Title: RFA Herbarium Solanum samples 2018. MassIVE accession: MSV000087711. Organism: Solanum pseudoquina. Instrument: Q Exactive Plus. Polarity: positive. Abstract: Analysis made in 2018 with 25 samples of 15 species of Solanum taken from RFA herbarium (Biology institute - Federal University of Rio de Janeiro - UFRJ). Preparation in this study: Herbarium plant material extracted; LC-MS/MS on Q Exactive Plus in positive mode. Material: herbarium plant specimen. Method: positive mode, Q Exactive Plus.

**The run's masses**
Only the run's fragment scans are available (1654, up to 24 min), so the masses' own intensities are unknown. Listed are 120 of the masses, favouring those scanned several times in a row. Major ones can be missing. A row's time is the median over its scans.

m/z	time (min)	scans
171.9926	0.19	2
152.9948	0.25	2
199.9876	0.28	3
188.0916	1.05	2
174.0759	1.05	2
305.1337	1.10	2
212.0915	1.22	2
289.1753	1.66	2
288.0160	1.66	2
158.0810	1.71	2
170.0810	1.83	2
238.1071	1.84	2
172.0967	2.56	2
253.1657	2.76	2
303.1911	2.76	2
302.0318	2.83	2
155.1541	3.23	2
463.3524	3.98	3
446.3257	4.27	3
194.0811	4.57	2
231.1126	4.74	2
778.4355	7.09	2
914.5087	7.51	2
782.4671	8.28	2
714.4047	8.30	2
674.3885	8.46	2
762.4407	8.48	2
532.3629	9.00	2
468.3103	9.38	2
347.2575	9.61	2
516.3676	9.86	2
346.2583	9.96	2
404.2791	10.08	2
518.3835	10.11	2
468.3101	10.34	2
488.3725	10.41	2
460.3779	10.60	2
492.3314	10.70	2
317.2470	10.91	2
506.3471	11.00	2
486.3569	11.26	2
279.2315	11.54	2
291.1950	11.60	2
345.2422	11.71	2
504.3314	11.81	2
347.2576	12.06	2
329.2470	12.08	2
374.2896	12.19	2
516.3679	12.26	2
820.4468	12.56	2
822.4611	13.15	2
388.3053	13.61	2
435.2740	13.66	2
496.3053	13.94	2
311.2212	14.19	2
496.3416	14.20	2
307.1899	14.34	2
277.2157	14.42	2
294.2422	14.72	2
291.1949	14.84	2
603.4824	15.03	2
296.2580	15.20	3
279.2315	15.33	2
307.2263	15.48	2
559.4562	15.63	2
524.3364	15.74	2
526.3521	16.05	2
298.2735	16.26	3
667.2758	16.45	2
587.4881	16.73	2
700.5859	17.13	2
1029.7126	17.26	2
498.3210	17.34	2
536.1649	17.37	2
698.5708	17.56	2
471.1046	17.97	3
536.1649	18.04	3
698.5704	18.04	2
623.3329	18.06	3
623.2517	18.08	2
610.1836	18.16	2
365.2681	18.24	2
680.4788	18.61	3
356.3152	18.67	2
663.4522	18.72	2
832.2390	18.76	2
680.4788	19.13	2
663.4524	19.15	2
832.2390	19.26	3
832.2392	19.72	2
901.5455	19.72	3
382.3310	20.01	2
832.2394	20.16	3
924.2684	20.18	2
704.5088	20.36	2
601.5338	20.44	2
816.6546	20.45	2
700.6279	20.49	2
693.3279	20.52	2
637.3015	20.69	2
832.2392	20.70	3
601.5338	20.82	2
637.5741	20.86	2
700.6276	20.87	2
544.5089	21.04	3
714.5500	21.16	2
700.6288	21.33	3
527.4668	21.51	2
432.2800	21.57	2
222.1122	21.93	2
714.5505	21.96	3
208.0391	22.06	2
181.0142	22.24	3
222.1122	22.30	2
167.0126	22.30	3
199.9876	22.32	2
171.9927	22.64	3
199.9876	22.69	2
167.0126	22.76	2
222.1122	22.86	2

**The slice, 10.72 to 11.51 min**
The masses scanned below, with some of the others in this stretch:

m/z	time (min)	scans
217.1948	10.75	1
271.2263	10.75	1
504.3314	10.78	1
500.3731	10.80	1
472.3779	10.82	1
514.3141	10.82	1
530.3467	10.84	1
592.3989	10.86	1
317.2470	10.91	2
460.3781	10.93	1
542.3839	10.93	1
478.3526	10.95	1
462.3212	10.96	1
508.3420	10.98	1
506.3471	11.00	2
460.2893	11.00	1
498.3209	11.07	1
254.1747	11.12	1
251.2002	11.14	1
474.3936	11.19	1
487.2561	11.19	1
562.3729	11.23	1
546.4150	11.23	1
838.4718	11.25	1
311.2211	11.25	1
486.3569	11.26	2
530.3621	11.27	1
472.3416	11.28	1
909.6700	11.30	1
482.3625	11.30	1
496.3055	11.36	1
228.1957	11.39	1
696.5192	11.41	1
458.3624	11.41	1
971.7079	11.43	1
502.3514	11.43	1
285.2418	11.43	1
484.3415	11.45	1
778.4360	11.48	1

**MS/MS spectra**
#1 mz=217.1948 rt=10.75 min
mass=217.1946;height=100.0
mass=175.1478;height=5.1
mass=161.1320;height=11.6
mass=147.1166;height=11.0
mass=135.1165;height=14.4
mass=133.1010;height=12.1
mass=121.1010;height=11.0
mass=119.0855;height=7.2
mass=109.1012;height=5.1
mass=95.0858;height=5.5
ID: The ion is C16H25+. (p = 1.00).
Fragment ions: 95.0858 C7H11+ | 109.1012 C8H13+ | 119.0855 C9H11+ loss of C7H14 | 121.1010 C9H13+ loss of C7H12 | 133.1010 C10H13+ loss of C6H12 | 135.1165 C10H15+ loss of C6H10 | 147.1166 C11H15+ loss of C5H10 | 161.1320 C12H17+ loss of C4H8 | 175.1478 C13H19+ loss of C3H6 | 217.1946 C16H25+ (precursor)

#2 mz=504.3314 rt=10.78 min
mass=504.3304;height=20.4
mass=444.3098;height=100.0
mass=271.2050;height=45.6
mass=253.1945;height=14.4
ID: The ion is C29H46NO6+. (p = 0.98). Class: Steroids and steroid derivatives.
Fragment ions: 253.1945 C19H25+ | 271.2050 C19H27O+ | 444.3098 C27H42NO4+ loss of C2H4O2 | 504.3304 C29H46NO6+ (precursor)

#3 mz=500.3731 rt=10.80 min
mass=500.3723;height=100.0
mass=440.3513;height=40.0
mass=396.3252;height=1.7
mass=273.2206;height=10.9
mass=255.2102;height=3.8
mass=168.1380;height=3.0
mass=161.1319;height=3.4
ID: The ion is C31H50NO4+. (p = 0.99). Class: Steroids and steroid derivatives.
Fragment ions: 161.1319 C12H17+ | 168.1380 C10H18NO+ | 255.2102 C19H27+ | 273.2206 C19H29O+ | 396.3252 C27H42NO+ | 440.3513 C29H46NO2+ loss of C2H4O2 | 500.3723 C31H50NO4+ (precursor)

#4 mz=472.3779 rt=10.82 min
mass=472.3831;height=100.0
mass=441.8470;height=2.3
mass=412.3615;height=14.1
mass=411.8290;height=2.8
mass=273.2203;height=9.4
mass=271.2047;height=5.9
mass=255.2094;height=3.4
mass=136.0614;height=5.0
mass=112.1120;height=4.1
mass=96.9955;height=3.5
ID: Small ions: 136.0614 C5H6N5+, 112.1120 C7H14N+.

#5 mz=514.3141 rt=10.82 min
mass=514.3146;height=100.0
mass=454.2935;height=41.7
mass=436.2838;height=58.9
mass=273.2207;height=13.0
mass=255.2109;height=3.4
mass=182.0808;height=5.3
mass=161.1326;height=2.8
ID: Best ion formula, uncertain: C28H45NNaO6+. Another ion of the same compound would help confirm this. (p = 0.70).
Fragment ions: 161.1326 C12H17+ | 182.0808 C9H12NO3+ | 255.2109 C19H27+ | 273.2207 C19H29O+ | 436.2838 C28H38NO3+ | 514.3146 C28H45NNaO6+ (precursor)

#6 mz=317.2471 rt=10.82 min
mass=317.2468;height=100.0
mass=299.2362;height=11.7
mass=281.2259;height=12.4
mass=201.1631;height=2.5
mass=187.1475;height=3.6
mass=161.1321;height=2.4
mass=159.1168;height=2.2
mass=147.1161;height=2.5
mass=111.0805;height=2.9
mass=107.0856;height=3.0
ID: Ion C21H33O2+, likely [M+H]+ of C21H32O2; structure open. (p = 0.82). Class: Steroids and steroid derivatives.
Fragment ions: 107.0856 C8H11+ | 111.0805 C7H11O+ | 147.1161 C11H15+ | 159.1168 C12H15+ | 161.1321 C12H17+ | 187.1475 C14H19+ | 201.1631 C15H21+ | 281.2259 C21H29+ loss of 2 H2O | 299.2362 C21H31O+ loss of H2O | 317.2468 C21H33O2+ (precursor)
Candidates for C21H32O2 [M+H]+, with the chance of each: 5beta-pregnan-3,20-dione, CC(=O)C1CCC2C3CCC4CC(=O)CCC4(C)C3CCC12C, p=0.37 | CC1=C2CC(O)CCC2(C)C2CCC3(C)C(=O)C(C)CC3C2C1, p=0.11 | CC1=C2CCC3C(CCC4(C)C3CCC4(C)O)C2(C)CCC1=O, p=0.05 | Aglawone, CC=C1C(=O)CC2C3CCC4CC(O)CCC4(C)C3CCC12C, p=0.04 | CC(=O)C1(C)CCC2C3CCC4CC(O)CCC45C(CC21C)C35, p=0.04 | not listed, p=0.39

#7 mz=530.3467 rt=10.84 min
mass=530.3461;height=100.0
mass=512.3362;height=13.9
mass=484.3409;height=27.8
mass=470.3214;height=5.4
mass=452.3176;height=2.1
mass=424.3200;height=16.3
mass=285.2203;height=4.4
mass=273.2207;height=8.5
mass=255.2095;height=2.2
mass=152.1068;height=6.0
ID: The ion is C31H48NO6+. (p = 0.98). Class: Steroids and steroid derivatives.
Fragment ions: 152.1068 C9H14NO+ | 255.2095 C19H27+ | 273.2207 C19H29O+ | 285.2203 C20H29O+ | 424.3200 C28H42NO2+ | 484.3409 C30H46NO4+ loss of CH2O2 | 512.3362 C31H46NO5+ loss of H2O | 530.3461 C31H48NO6+ (precursor)

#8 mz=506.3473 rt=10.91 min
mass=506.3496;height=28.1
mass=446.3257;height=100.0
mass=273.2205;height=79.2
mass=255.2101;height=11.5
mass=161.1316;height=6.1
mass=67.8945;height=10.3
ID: Ion C29H48NO6+, likely [M+H]+ of C29H47NO6; structure open. (p = 0.79).
Fragment ions: 161.1316 C12H17+ | 255.2101 C19H27+ | 273.2205 C19H29O+ | 446.3257 C27H44NO4+ loss of C2H4O2 | 506.3496 C29H48NO6+ (precursor)

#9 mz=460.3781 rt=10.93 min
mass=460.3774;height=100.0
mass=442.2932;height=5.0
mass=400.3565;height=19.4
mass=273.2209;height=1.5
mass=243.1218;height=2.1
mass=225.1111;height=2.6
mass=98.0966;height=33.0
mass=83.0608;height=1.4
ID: Ion C29H50NO3+, likely [M+H]+ of C29H49NO3; structure open. (p = 0.95). Class: Steroids and steroid derivatives.
Fragment ions: 98.0966 C6H12N+ | 273.2209 C19H29O+ | 400.3565 C27H46NO+ loss of C2H4O2 | 460.3774 C29H50NO3+ (precursor)
Candidates for C29H49NO3 [M+H]+, with the chance of each: CC(=O)OC1CC2C3CCC4CC(O)CCC4(C)C3CCC2(C)C1C(C)C1CCC(C)CN1 (in silico), p=0.10 | 3beta-Acetoxy-22,26-epimino-5alpha-cholestan-20-ol, CC(=O)OC1CCC2(C)C(CCC3C2CCC2(C)C3CCC2C(C)(O)C2CCC(C)CN2)C1, p=0.04 | CC(=O)OC1CC2C3CCC4CC(O)CCC4(C)C3CCC2C1(C)C(C)C1CCC(C)CN1 (in silico), p=0.03 | not listed, p=0.83

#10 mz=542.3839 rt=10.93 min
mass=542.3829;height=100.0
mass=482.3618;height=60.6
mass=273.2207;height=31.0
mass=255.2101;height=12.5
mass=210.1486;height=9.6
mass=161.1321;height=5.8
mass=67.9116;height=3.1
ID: Ion C33H52NO5+, likely [M+H]+ of C33H51NO5; structure open. (p = 0.71). Class: Steroids and steroid derivatives.
Fragment ions: 161.1321 C12H17+ | 210.1486 C12H20NO2+ | 255.2101 C19H27+ | 273.2207 C19H29O+ | 482.3618 C31H48NO3+ loss of C2H4O2 | 542.3829 C33H52NO5+ (precursor)

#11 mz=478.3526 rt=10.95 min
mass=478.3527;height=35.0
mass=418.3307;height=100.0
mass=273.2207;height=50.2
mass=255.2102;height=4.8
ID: Best ion formula, uncertain: C28H48NO5+. (p = 0.74).
Fragment ions: 255.2102 C19H27+ | 273.2207 C19H29O+ | 418.3307 C26H44NO3+ loss of C2H4O2 | 478.3527 C28H48NO5+ (precursor)

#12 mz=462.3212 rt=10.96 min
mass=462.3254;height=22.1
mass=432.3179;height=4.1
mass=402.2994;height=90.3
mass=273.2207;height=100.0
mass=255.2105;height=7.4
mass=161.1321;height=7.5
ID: The ion is C27H44NO5+. (p = 0.97). Class: Steroids and steroid derivatives.
Fragment ions: 161.1321 C12H17+ | 255.2105 C19H27+ | 273.2207 C19H29O+ | 402.2994 C25H40NO3+ loss of C2H4O2 | 462.3254 C27H44NO5+ (precursor)

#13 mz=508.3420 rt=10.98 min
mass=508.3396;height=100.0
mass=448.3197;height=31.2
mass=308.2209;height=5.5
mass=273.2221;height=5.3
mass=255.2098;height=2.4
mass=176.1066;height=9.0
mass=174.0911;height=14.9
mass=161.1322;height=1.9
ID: Formula candidates: C32H46NO4+ 0.70. Under C32H46NO4+: fragment formulas: 448.3197 C30H42NO2+, 308.2209 C18H30NO3+, 255.2098 C19H27+, 176.1066 C11H14NO+, 174.0911 C11H12NO+, 161.1322 C12H17+.

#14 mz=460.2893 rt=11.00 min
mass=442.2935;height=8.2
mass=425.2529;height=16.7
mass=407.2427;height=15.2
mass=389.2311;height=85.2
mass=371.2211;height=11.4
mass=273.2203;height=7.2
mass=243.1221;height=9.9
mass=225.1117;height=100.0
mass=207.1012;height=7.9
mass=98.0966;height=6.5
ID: Best ion formula, uncertain: C23H42NO8+. (p = 0.59).
Fragment ions: 98.0966 C6H12N+ | 207.1012 C12H15O3+ | 225.1117 C12H17O4+ | 243.1221 C12H19O5+ | 371.2211 C23H31O4+ | 389.2311 C23H33O5+ | 407.2427 C23H35O6+ loss of 2 H2O + NH3 | 425.2529 C23H37O7+ loss of H2O + NH3

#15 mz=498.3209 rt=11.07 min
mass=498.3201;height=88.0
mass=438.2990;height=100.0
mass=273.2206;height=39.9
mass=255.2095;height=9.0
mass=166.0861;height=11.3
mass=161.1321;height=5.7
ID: The ion is C30H44NO5+. (p = 0.99).
Fragment ions: 161.1321 C12H17+ | 166.0861 C9H12NO2+ | 255.2095 C19H27+ | 273.2206 C19H29O+ | 438.2990 C28H40NO3+ loss of C2H4O2 | 498.3201 C30H44NO5+ (precursor)

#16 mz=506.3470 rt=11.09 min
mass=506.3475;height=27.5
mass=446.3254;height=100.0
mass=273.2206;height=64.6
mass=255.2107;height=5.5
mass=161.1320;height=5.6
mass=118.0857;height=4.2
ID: Best ion formula, uncertain: C29H48NO6+. (p = 0.79).
Fragment ions: 118.0857 C5H12NO2+ | 161.1320 C12H17+ | 255.2107 C19H27+ | 273.2206 C19H29O+ | 446.3254 C27H44NO4+ loss of C2H4O2 | 506.3475 C29H48NO6+ (precursor)

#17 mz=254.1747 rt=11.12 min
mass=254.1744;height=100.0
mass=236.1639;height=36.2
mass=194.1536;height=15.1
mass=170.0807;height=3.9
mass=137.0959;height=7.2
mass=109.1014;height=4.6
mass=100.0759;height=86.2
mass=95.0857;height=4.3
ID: Ion C14H24NO3+, likely [M+H]+ of C14H23NO3; structure open. (p = 0.84).
Fragment ions: 95.0857 C7H11+ | 100.0759 C5H10NO+ | 109.1014 C8H13+ | 137.0959 C9H13O+ | 170.0807 C8H12NO3+ loss of C6H12 | 194.1536 C12H20NO+ loss of C2H4O2 | 236.1639 C14H22NO2+ loss of H2O | 254.1744 C14H24NO3+ (precursor)

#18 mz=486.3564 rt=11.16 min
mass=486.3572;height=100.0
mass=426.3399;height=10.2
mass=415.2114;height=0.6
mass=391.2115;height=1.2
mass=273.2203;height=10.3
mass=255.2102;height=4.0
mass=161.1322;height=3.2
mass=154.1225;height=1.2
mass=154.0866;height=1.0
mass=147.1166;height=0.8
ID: Tentatively CC(=O)OC1CCC2(C)C(CCC3C2CCC2(C)C3CC3OC4(CCC(C)CN4C=O)C(C)C32)C1 or a related isomer (C30H47NO4, [M+H]+). (p = 0.51). Class: Steroids and steroid derivatives.
Fragment ions: 147.1166 C11H15+ | 154.0866 C8H12NO2+ | 154.1225 C9H16NO+ | 161.1322 C12H17+ | 255.2102 C19H27+ | 273.2203 C19H29O+ | 486.3572 C30H48NO4+ (precursor)
Candidates for C30H47NO4 [M+H]+, with the chance of each: CC(=O)OC1CCC2(C)C(CCC3C2CCC2(C)C3CC3OC4(CCC(C)CN4C=O)C(C)C32)C1, p=0.37 | CC(=O)OC1CCC2(C)C(CCC3C2CCC2(C)C3CC3OC(=O)N4CC(C)CCC4C(C)C32)C1, p=0.04 | CC(=O)OC1CC(C)CN(C)C12OC1CC3C4CCC5CC(=O)CCC5(C)C4CCC3(C)C1C2C (in silico), p=0.03 | not listed, p=0.56

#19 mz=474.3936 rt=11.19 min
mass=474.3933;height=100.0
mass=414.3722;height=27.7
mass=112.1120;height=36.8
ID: The ion is C30H52NO3+. (p = 0.99).
Fragment ions: 112.1120 C7H14N+ | 414.3722 C28H48NO+ loss of C2H4O2 | 474.3933 C30H52NO3+ (precursor)

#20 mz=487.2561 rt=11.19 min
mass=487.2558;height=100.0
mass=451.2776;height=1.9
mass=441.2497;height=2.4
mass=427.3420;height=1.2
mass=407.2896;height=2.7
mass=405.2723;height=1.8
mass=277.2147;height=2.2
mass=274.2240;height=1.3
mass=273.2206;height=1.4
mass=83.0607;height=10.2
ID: Losses from the precursor: CH2O2 to 441.2497, HPO3 to 407.2896. Small ions: 83.0607 C4H7N2+.

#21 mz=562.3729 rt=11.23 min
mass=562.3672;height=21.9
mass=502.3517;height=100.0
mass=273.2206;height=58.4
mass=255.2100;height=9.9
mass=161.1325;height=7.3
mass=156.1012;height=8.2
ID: Best ion formula, uncertain: C32H52NO7+. (p = 0.74).
Fragment ions: 156.1012 C8H14NO2+ | 161.1325 C12H17+ | 255.2100 C19H27+ | 273.2206 C19H29O+ | 502.3517 C30H48NO5+ loss of C2H4O2 | 562.3672 C32H52NO7+ (precursor)
Candidates for C32H51NO7 [M+H]+, with the chance of each: C=CC=CC(C)C(OC(N)=O)C(C)C(O)C(C)CC(C)=CC(C)C(O)C(C)C=CC(O)CC1OC(=O)C=CC1C, p=0.17 | not listed, p=0.83

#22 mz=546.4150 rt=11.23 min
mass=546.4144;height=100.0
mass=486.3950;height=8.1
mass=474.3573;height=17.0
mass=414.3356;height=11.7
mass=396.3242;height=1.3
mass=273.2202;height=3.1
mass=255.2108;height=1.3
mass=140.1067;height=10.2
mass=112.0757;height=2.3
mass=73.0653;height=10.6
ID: Losses from the precursor: C2H4O2 to 486.3950. Small ions: 140.1067 C8H14NO+, 112.0757 C6H10NO+.

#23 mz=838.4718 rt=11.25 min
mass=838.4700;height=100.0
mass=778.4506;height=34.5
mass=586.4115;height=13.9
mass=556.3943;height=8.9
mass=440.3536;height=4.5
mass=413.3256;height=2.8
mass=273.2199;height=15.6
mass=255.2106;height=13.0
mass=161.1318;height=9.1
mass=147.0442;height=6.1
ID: Losses from the precursor: C2H4O2 to 778.4506.

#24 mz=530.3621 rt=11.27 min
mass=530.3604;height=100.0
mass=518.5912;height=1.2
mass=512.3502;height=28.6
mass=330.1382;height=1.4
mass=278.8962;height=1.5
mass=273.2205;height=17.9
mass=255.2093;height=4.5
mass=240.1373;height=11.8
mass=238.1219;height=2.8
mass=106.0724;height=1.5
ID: Best ion formula, uncertain: C35H48NO3+. (p = 0.51).
Fragment ions: 238.1219 C16H16NO+ | 240.1373 C16H18NO+ | 273.2205 C19H29O+ | 512.3502 C35H46NO2+ loss of H2O | 530.3604 C35H48NO3+ (precursor)

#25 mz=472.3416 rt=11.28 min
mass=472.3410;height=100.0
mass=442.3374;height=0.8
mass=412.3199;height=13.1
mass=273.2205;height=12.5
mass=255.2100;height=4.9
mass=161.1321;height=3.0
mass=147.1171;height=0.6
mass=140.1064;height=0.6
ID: The ion is C29H46NO4+. (p = 1.00). Class: Steroids and steroid derivatives.
Fragment ions: 140.1064 C8H14NO+ | 147.1171 C11H15+ | 161.1321 C12H17+ | 255.2100 C19H27+ | 273.2205 C19H29O+ | 412.3199 C27H42NO2+ loss of C2H4O2 | 472.3410 C29H46NO4+ (precursor)

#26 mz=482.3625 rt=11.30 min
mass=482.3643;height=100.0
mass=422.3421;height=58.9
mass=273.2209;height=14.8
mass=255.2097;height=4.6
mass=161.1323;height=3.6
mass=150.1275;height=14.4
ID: Precursor ion composition C31H48NO3+; no structure assigned.
Fragment ions: 150.1275 C10H16N+ | 161.1323 C12H17+ | 255.2097 C19H27+ | 273.2209 C19H29O+ | 422.3421 C29H44NO+ loss of C2H4O2 | 482.3643 C31H48NO3+ (precursor)

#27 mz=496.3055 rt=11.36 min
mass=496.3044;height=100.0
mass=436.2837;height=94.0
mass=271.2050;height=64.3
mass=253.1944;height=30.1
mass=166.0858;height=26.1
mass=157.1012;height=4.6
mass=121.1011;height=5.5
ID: The ion is C30H42NO5+. (p = 0.93).
Fragment ions: 121.1011 C9H13+ | 157.1012 C12H13+ | 166.0858 C9H12NO2+ | 253.1944 C19H25+ | 271.2050 C19H27O+ | 436.2837 C28H38NO3+ loss of C2H4O2 | 496.3044 C30H42NO5+ (precursor)

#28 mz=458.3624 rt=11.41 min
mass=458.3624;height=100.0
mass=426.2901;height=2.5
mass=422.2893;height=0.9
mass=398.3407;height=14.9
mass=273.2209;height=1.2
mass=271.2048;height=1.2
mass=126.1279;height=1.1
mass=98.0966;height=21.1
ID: The ion is C29H48NO3+. (p = 0.98). Class: Steroids and steroid derivatives.
Fragment ions: 98.0966 C6H12N+ | 126.1279 C8H16N+ | 271.2048 C19H27O+ | 273.2209 C19H29O+ | 398.3407 C27H44NO+ loss of C2H4O2 | 458.3624 C29H48NO3+ (precursor)

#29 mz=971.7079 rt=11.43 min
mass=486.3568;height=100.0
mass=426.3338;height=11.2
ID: Best ion formula, uncertain: C60H95N2O8+. Another ion of the same compound would help confirm this. (p = 0.66).
Fragment ions: 486.3568 C30H48NO4+

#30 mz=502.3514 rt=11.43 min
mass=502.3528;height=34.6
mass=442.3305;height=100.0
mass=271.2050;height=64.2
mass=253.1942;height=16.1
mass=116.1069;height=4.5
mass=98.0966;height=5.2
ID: Ion C30H48NO5+, likely [M+H]+ of C30H47NO5; structure open. (p = 0.86). Class: Steroids and steroid derivatives.
Fragment ions: 98.0966 C6H12N+ | 116.1069 C6H14NO+ | 253.1942 C19H25+ | 271.2050 C19H27O+ | 442.3305 C28H44NO3+ loss of C2H4O2 | 502.3528 C30H48NO5+ (precursor)

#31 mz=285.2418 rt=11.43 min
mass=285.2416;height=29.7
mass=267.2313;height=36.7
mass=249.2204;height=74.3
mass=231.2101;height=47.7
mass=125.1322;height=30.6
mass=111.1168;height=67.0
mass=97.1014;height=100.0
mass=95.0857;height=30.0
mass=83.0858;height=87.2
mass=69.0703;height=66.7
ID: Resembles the [M+H]+ spectrum of 16-hydroxypalmitic acid (O=C(O)CCCCCCCCCCCCCCCO, m/z 273.2424); the precursor differs by +C. 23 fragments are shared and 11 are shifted. Formula C17H32O3, [M+H]+. Treat the relationship as a lead only.
Fragment ions: 69.0703 C5H9+ | 83.0858 C6H11+ | 95.0857 C7H11+ | 97.1014 C7H13+ | 111.1168 C8H15+ | 125.1322 C9H17+ | 231.2101 C17H27+ loss of 3 H2O | 249.2204 C17H29O+ loss of 2 H2O | 267.2313 C17H31O2+ loss of H2O | 285.2416 C17H33O3+ (precursor)

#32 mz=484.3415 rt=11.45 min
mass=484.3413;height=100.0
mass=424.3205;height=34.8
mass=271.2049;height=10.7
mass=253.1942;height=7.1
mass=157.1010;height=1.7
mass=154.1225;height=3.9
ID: Tentatively CC(=O)OC1CCC2(C)C(=CCC3C2CCC2(C)C3CC3OC4(CCC(C)CN4C=O)C(C)C32)C1 (C30H45NO4, [M+H]+). (p = 0.62). Class: Steroids and steroid derivatives.
Fragment ions: 154.1225 C9H16NO+ | 157.1010 C12H13+ | 253.1942 C19H25+ | 271.2049 C19H27O+ | 424.3205 C28H42NO2+ loss of C2H4O2 | 484.3413 C30H46NO4+ (precursor)
Candidates for C30H45NO4 [M+H]+, with the chance of each: CC(=O)OC1CCC2(C)C(=CCC3C2CCC2(C)C3CC3OC4(CCC(C)CN4C=O)C(C)C32)C1, p=0.62 | CC(=O)OC1CCC2(C)C(CCC3C4CCC(C(C)C=CC5=NC(C)(C)CO5)C4(C)CC(=O)C32)C1, p=0.03 | not listed, p=0.35

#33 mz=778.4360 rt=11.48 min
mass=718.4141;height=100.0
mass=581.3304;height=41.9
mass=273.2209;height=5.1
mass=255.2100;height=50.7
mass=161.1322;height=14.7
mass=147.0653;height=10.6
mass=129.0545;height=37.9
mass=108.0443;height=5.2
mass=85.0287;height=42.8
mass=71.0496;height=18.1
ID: Best ion formula, uncertain: C41H64NO13+. (p = 0.65).
Fragment ions: 71.0496 C4H7O+ | 85.0287 C4H5O2+ | 108.0443 C6H6NO+ | 129.0545 C6H9O3+ | 147.0653 C6H11O4+ | 161.1322 C12H17+ | 255.2100 C19H27+ | 273.2209 C19H29O+ | 581.3304 C31H49O10+ | 718.4141 C39H60NO11+ loss of C2H4O2

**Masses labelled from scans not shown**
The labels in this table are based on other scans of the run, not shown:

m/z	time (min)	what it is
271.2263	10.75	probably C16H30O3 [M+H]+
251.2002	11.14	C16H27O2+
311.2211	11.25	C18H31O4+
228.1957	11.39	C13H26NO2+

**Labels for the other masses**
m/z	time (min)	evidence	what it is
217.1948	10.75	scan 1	C16H25+
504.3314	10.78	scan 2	C29H46NO6+
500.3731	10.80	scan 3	C31H50NO4+
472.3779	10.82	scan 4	unlabelled
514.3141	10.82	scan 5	tentatively C28H45NNaO6+
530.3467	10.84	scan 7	C31H48NO6+
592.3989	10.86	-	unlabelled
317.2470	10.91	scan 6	probably C21H32O2 [M+H]+
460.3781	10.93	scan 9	probably C29H49NO3 [M+H]+
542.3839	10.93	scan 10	probably C33H51NO5 [M+H]+
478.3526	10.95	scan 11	tentatively C28H48NO5+
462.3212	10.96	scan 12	C27H44NO5+
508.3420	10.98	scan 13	unlabelled
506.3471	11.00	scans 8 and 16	probably C29H47NO6 [M+H]+
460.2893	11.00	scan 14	tentatively C23H42NO8+
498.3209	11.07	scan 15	C30H44NO5+
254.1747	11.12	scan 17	probably C14H23NO3 [M+H]+
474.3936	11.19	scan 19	C30H52NO3+
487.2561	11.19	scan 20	unlabelled
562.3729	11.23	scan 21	tentatively C32H52NO7+
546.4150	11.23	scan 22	unlabelled
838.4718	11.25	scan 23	unlabelled
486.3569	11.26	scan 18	tentatively CC(=O)OC1CCC2(C)C(CCC3C2CCC2(C)C3CC3OC4(CCC(C)CN4C=O)C(C)C32)C1 or an isomer, C30H47NO4 [M+H]+
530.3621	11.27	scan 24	tentatively C35H48NO3+
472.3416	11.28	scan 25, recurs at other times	C29H46NO4+ (perhaps background, or a peak's tail)
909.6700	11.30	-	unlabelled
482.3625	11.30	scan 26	C31H48NO3+
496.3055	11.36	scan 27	C30H42NO5+
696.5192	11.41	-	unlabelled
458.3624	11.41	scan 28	C29H48NO3+
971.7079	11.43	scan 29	tentatively C60H95N2O8+
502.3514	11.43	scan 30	probably C30H47NO5 [M+H]+
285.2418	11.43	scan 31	probably C17H32O3 [M+H]+
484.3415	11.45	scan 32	tentatively CC(=O)OC1CCC2(C)C(=CCC3C2CCC2(C)C3CC3OC4(CCC(C)CN4C=O)C(C)C32)C1, C30H45NO4 [M+H]+
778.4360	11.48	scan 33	tentatively C41H64NO13+